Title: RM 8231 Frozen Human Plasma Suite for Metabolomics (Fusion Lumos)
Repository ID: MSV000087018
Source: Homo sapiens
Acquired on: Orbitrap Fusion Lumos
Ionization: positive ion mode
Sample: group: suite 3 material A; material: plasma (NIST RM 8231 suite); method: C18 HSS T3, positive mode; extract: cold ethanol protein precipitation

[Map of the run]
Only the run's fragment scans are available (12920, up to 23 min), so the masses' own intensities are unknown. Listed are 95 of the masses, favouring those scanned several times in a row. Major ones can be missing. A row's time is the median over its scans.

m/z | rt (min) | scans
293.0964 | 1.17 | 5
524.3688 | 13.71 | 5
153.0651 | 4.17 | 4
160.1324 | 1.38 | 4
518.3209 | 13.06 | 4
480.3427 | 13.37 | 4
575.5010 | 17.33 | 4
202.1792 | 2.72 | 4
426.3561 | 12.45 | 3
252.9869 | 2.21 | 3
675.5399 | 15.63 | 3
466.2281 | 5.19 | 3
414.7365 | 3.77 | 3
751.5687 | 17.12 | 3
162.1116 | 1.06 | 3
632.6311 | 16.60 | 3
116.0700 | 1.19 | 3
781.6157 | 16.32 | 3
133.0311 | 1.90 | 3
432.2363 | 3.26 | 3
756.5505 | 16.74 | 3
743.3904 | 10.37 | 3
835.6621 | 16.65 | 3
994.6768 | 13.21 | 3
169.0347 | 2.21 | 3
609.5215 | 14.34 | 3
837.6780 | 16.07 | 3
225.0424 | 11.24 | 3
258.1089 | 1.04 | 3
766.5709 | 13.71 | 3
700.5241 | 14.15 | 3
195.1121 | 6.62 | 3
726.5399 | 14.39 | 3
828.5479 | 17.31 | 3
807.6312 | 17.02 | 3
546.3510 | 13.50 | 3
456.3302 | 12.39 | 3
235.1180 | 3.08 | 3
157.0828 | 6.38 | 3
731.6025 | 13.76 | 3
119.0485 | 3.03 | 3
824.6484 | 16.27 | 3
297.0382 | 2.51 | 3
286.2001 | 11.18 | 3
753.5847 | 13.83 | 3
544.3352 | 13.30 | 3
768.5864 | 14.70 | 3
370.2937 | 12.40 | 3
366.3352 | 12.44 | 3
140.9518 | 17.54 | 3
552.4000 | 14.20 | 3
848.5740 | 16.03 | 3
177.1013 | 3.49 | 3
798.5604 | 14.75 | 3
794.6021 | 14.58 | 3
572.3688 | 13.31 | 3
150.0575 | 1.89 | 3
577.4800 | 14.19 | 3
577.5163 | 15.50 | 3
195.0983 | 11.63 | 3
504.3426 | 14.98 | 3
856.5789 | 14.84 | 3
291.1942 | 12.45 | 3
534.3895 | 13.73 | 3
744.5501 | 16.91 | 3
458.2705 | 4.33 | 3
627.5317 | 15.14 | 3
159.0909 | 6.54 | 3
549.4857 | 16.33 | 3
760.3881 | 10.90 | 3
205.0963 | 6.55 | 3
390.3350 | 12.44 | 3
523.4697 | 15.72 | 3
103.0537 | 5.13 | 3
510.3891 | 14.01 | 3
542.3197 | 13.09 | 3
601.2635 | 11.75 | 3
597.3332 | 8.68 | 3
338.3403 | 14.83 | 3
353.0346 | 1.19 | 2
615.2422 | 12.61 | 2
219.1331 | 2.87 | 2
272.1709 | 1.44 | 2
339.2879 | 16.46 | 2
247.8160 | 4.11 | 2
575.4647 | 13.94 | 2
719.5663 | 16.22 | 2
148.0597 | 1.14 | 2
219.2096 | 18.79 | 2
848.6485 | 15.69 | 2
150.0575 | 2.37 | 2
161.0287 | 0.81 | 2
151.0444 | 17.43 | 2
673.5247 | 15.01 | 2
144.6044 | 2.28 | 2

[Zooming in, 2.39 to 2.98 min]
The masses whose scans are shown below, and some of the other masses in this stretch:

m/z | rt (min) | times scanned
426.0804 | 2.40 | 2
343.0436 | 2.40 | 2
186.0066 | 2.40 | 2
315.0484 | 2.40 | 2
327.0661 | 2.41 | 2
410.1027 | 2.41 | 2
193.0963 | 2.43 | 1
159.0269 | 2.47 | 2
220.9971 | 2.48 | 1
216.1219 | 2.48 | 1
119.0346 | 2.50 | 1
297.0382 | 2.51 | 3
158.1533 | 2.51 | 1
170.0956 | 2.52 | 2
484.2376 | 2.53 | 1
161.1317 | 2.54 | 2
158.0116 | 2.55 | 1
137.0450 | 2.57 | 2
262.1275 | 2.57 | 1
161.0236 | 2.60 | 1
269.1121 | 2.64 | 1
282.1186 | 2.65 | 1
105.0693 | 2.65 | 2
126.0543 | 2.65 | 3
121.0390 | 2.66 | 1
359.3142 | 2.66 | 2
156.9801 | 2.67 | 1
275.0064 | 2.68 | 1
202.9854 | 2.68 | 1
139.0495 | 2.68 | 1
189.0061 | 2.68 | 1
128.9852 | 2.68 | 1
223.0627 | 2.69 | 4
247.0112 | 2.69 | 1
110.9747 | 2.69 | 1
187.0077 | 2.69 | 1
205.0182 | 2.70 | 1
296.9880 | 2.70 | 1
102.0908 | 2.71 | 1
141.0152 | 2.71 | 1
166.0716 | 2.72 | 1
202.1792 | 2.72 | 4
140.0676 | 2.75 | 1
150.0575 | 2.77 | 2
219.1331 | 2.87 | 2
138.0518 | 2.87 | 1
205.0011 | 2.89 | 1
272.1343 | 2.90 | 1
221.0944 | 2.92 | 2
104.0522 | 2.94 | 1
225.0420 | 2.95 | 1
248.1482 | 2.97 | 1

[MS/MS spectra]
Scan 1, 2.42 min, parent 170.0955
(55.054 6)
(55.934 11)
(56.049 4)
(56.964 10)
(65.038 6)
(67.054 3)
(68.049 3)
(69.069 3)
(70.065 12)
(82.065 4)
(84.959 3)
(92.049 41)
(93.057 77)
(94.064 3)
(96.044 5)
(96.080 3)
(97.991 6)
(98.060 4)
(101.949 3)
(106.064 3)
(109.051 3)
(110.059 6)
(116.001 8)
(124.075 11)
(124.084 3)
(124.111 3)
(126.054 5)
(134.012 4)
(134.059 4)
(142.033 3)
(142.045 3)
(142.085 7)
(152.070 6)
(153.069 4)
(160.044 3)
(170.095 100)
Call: The ion is C12H12N+. Likely class: Benzene and substituted derivatives.
Assigned peaks: 170.095 = C12H12N+ precursor | 153.069 = C12H9+ loss of NH3 | 106.064 = C7H8N+ loss of C5H4 | 93.057 = C6H7N+• | 92.049 = C6H6N+ loss of C6H6 | 82.065 = C5H8N+ loss of C7H4 | 70.065 = C4H8N+ | 68.049 = C4H6N+ | 65.038 = C5H5+ | 56.049 = C3H6N+ | 55.054 = C4H7+

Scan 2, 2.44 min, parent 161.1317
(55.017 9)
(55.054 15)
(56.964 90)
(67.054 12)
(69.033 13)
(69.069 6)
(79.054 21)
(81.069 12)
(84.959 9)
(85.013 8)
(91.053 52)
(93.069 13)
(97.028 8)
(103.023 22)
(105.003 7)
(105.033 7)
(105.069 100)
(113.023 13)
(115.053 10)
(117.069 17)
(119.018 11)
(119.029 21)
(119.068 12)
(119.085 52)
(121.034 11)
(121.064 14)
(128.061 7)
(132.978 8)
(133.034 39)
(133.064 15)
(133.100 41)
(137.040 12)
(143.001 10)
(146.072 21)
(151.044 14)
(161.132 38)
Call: The ion is C12H17+.
Assigned peaks: 161.132 = C12H17+ precursor | 133.100 = C10H13+ loss of C2H4 | 119.085 = C9H11+ loss of C3H6 | 117.069 = C9H9+ loss of C3H8 | 105.069 = C8H9+ loss of C4H8 | 93.069 = C7H9+ loss of C5H8 | 91.053 = C7H7+ loss of C5H10 | 81.069 = C6H9+ loss of C6H8 | 79.054 = C6H7+ loss of C6H10 | 69.069 = C5H9+ loss of C7H8 | 67.054 = C5H7+ loss of C7H10 | 55.054 = C4H7+

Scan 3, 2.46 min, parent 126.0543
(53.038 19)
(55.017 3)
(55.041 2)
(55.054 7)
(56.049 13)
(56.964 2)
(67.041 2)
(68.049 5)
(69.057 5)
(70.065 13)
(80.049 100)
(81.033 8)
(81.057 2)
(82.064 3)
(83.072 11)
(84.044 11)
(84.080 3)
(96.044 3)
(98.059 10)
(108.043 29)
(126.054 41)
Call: The ion is C6H8NO2+.
Assigned peaks: 126.054 = C6H8NO2+ precursor | 108.043 = C6H6NO+ loss of H2O | 98.059 = C5H8NO+ loss of CO | 84.044 = C4H6NO+ loss of C2H2O | 81.033 = C5H5O+ loss of CH3NO | 80.049 = C5H6N+ loss of CH2O2 | 70.065 = C4H8N+ loss of C2O2 | 68.049 = C4H6N+ loss of C2H2O2 | 56.049 = C3H6N+ loss of C3H2O2 | 55.054 = C4H7+ loss of C2HNO2 | 53.038 = C4H5+ loss of C2H3NO2

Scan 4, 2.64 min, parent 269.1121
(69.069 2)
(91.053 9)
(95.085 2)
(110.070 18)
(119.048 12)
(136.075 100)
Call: Tentatively Tyrosyl-Serine, NC(Cc1ccc(O)cc1)C(=O)NC(CO)C(=O)O or a related isomer (C12H16N2O5, [M+H]+). Likely class: Carboxylic acids and derivatives.
Assigned peaks: 136.075 = C8H10NO+ | 119.048 = C8H7O+ | 91.053 = C7H7+

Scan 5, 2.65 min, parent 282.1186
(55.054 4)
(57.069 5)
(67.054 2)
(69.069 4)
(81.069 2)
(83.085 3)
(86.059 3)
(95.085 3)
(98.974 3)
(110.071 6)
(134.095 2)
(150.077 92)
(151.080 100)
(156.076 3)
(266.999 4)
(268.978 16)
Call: The ion is C11H16N5O4+. Much of the strong signal is not assigned to this ion.

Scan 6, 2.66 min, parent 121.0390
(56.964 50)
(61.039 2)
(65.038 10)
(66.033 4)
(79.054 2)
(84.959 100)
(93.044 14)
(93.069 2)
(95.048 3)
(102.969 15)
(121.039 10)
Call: Tentative composition C6H5N2O+. Much of the strong signal is not assigned to this ion.

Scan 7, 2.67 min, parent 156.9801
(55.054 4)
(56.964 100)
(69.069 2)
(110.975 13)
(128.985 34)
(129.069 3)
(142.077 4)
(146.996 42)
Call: Neutral losses: CO to 128.985, CH2O2 to 110.975. No formula scored well. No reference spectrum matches.

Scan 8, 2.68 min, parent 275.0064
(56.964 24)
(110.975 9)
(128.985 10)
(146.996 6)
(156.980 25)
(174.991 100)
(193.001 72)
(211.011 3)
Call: Likely metal adduct ion.

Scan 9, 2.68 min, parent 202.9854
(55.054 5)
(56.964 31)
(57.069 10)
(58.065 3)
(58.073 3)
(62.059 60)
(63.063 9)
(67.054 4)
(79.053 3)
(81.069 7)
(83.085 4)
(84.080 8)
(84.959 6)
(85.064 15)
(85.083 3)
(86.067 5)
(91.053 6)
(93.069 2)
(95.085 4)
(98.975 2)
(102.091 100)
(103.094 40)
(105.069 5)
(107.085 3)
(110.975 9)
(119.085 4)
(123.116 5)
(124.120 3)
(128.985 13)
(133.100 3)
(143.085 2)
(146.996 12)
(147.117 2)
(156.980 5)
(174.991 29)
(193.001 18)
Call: Neutral losses: CO to 174.991, C2H2O3 to 128.985. No formula scored well. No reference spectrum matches.

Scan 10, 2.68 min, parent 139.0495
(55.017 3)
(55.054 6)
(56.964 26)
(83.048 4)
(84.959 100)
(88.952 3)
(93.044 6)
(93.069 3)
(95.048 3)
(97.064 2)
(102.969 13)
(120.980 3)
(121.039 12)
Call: The ion is C6H7N2O2+. Much of the strong signal is not assigned to this ion.

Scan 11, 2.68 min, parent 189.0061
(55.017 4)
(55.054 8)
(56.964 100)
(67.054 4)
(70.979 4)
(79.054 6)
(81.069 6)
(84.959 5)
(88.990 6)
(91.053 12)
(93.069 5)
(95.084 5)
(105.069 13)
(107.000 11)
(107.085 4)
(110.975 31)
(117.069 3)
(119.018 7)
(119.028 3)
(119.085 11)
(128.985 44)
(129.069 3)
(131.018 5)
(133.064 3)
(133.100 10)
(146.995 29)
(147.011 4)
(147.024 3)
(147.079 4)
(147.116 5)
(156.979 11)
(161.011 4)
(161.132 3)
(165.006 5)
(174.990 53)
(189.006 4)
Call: Neutral losses: CH4O to 156.979, C2H2O to 146.995, C2H4O2 to 128.985, C5H8O4 to 56.964. No formula scored well. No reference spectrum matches.

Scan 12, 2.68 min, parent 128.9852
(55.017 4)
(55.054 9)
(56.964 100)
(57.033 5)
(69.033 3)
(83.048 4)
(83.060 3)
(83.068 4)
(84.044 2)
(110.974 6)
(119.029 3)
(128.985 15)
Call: Likely metal adduct ion.

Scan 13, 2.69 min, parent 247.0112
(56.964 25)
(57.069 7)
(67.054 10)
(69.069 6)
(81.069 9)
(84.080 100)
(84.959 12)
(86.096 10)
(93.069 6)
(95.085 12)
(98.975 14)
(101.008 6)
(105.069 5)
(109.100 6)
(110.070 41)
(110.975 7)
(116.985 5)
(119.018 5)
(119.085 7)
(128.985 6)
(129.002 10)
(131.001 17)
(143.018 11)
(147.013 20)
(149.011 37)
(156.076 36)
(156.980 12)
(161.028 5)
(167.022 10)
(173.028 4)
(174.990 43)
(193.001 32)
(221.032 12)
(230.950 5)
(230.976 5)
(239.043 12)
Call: Neutral losses: C6H10O5 to 84.959. By mass alone: 67.054 C5H7+. No formula scored well. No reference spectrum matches.

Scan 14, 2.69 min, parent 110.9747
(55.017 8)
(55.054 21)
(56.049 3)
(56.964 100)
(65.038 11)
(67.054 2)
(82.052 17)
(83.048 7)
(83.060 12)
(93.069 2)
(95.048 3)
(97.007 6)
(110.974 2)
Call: Likely calcium adduct ion: CaC3H3O2+.

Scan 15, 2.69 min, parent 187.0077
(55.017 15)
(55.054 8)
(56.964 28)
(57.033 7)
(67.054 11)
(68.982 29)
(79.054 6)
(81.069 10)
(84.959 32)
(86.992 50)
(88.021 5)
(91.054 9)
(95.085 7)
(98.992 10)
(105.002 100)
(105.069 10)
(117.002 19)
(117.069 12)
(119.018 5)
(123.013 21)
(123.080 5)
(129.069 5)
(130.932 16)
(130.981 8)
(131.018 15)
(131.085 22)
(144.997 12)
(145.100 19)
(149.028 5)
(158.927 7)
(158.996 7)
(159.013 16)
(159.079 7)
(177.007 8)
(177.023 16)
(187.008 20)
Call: Neutral losses: CO to 159.013, C2H2O to 144.997. By mass alone: 57.033 C3H5O+. No formula scored well. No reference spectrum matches.

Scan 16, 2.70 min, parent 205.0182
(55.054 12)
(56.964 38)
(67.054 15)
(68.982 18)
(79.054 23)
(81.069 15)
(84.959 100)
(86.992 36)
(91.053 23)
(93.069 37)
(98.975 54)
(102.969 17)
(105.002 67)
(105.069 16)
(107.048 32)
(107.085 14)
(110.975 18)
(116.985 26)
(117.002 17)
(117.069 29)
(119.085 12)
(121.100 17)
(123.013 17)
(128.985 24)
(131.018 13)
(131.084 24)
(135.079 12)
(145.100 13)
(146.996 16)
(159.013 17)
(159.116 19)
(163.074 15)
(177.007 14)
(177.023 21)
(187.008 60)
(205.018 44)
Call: Likely calcium adduct ion: CaC4H11N3O2S+.

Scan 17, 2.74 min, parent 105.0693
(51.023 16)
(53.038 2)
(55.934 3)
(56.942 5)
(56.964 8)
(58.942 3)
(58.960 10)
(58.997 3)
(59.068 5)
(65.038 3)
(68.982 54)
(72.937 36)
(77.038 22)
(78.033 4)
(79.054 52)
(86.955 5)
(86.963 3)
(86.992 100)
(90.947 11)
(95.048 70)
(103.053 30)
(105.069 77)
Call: Tentative composition C8H9+. May be an in-source fragment.

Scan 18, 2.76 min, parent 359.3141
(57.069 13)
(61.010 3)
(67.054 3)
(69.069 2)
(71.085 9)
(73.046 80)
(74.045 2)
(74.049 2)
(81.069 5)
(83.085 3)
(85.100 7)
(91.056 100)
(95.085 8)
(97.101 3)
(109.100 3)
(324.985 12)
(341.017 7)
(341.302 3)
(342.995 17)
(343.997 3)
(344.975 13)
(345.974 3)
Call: The ion is C21H43O4+. Much of the strong signal is not assigned to this ion.

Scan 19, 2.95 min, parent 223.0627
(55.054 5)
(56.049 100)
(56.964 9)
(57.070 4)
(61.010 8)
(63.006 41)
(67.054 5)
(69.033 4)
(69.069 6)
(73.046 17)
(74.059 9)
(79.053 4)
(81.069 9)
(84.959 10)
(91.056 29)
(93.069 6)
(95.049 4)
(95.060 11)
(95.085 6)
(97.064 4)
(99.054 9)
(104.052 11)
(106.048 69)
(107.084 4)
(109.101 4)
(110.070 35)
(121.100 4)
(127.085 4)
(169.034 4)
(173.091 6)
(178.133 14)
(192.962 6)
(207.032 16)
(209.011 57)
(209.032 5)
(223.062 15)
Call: By mass alone: 110.070 C5H8N3+, 95.085 C7H11+, 95.060 C5H7N2+, 93.069 C7H9+, 81.069 C6H9+, 69.069 C5H9+, 67.054 C5H7+, 56.049 C3H6N+, 55.054 C4H7+. Often a marker: 110.070 (histidine immonium); isomers are possible. No formula scored well. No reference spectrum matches.

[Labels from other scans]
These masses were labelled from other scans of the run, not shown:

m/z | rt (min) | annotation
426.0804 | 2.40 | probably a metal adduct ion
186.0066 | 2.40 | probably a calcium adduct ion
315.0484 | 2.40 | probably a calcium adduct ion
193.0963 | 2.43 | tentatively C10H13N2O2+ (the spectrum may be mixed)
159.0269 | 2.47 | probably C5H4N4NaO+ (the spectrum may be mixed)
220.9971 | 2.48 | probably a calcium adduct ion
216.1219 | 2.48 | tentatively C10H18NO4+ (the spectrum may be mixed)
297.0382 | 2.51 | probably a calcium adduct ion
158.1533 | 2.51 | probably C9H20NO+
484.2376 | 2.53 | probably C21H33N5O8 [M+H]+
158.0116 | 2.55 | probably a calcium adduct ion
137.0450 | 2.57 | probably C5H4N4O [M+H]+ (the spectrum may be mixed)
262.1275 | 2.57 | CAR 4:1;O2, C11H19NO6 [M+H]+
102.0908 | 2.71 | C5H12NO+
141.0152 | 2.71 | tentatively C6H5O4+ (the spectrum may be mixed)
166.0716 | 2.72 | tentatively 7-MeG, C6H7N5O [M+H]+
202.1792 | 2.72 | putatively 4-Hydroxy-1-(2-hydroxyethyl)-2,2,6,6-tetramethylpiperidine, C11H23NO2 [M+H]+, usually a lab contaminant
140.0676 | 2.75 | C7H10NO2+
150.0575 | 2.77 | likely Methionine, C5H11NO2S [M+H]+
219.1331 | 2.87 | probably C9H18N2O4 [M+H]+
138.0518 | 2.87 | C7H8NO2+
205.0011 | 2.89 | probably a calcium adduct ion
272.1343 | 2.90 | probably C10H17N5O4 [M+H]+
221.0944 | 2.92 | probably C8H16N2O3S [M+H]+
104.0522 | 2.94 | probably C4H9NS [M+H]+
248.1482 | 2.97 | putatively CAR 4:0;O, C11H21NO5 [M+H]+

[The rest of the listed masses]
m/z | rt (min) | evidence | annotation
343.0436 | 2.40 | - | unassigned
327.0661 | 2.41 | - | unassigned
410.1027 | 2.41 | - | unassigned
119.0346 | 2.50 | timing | probably [M+H-H2O]+ of the molecule that gives 137.0450 (C5H4N4O)
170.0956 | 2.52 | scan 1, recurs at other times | C12H12N+ (perhaps background, or a peak's tail)
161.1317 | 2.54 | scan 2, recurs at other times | C12H17+ (perhaps background, or a peak's tail)
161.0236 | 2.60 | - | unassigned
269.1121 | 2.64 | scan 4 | tentatively Tyrosyl-Serine or an isomer, C12H16N2O5 [M+H]+
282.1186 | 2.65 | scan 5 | probably C11H16N5O4+ (the spectrum may be mixed)
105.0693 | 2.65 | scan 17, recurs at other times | tentatively C8H9+ (perhaps background, or a peak's tail)
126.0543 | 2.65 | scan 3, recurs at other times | C6H8NO2+ (perhaps background, or a peak's tail)
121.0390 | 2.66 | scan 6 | tentatively C6H5N2O+ (the spectrum may be mixed)
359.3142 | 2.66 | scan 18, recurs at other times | probably C21H43O4+ (the spectrum may be mixed) (perhaps background, or a peak's tail)
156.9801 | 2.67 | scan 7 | unassigned
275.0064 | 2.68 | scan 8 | probably a metal adduct ion
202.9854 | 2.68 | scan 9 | unassigned
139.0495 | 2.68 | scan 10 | probably C6H7N2O2+ (the spectrum may be mixed)
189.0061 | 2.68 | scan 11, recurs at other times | unassigned (perhaps background, or a peak's tail)
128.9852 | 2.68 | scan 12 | probably a metal adduct ion
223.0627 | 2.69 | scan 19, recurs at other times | unassigned (perhaps background, or a peak's tail)
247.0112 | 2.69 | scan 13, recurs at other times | unassigned (perhaps background, or a peak's tail)
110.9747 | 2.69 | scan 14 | probably a calcium adduct ion
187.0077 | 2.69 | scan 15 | unassigned
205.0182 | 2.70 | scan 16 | probably a calcium adduct ion
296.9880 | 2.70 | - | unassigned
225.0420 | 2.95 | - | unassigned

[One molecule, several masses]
- At 2.57 min, 2 masses probably come from one molecule, C5H4N4O: 137.0450 [M+H]+ and 119.0346 [M+H-H2O]+.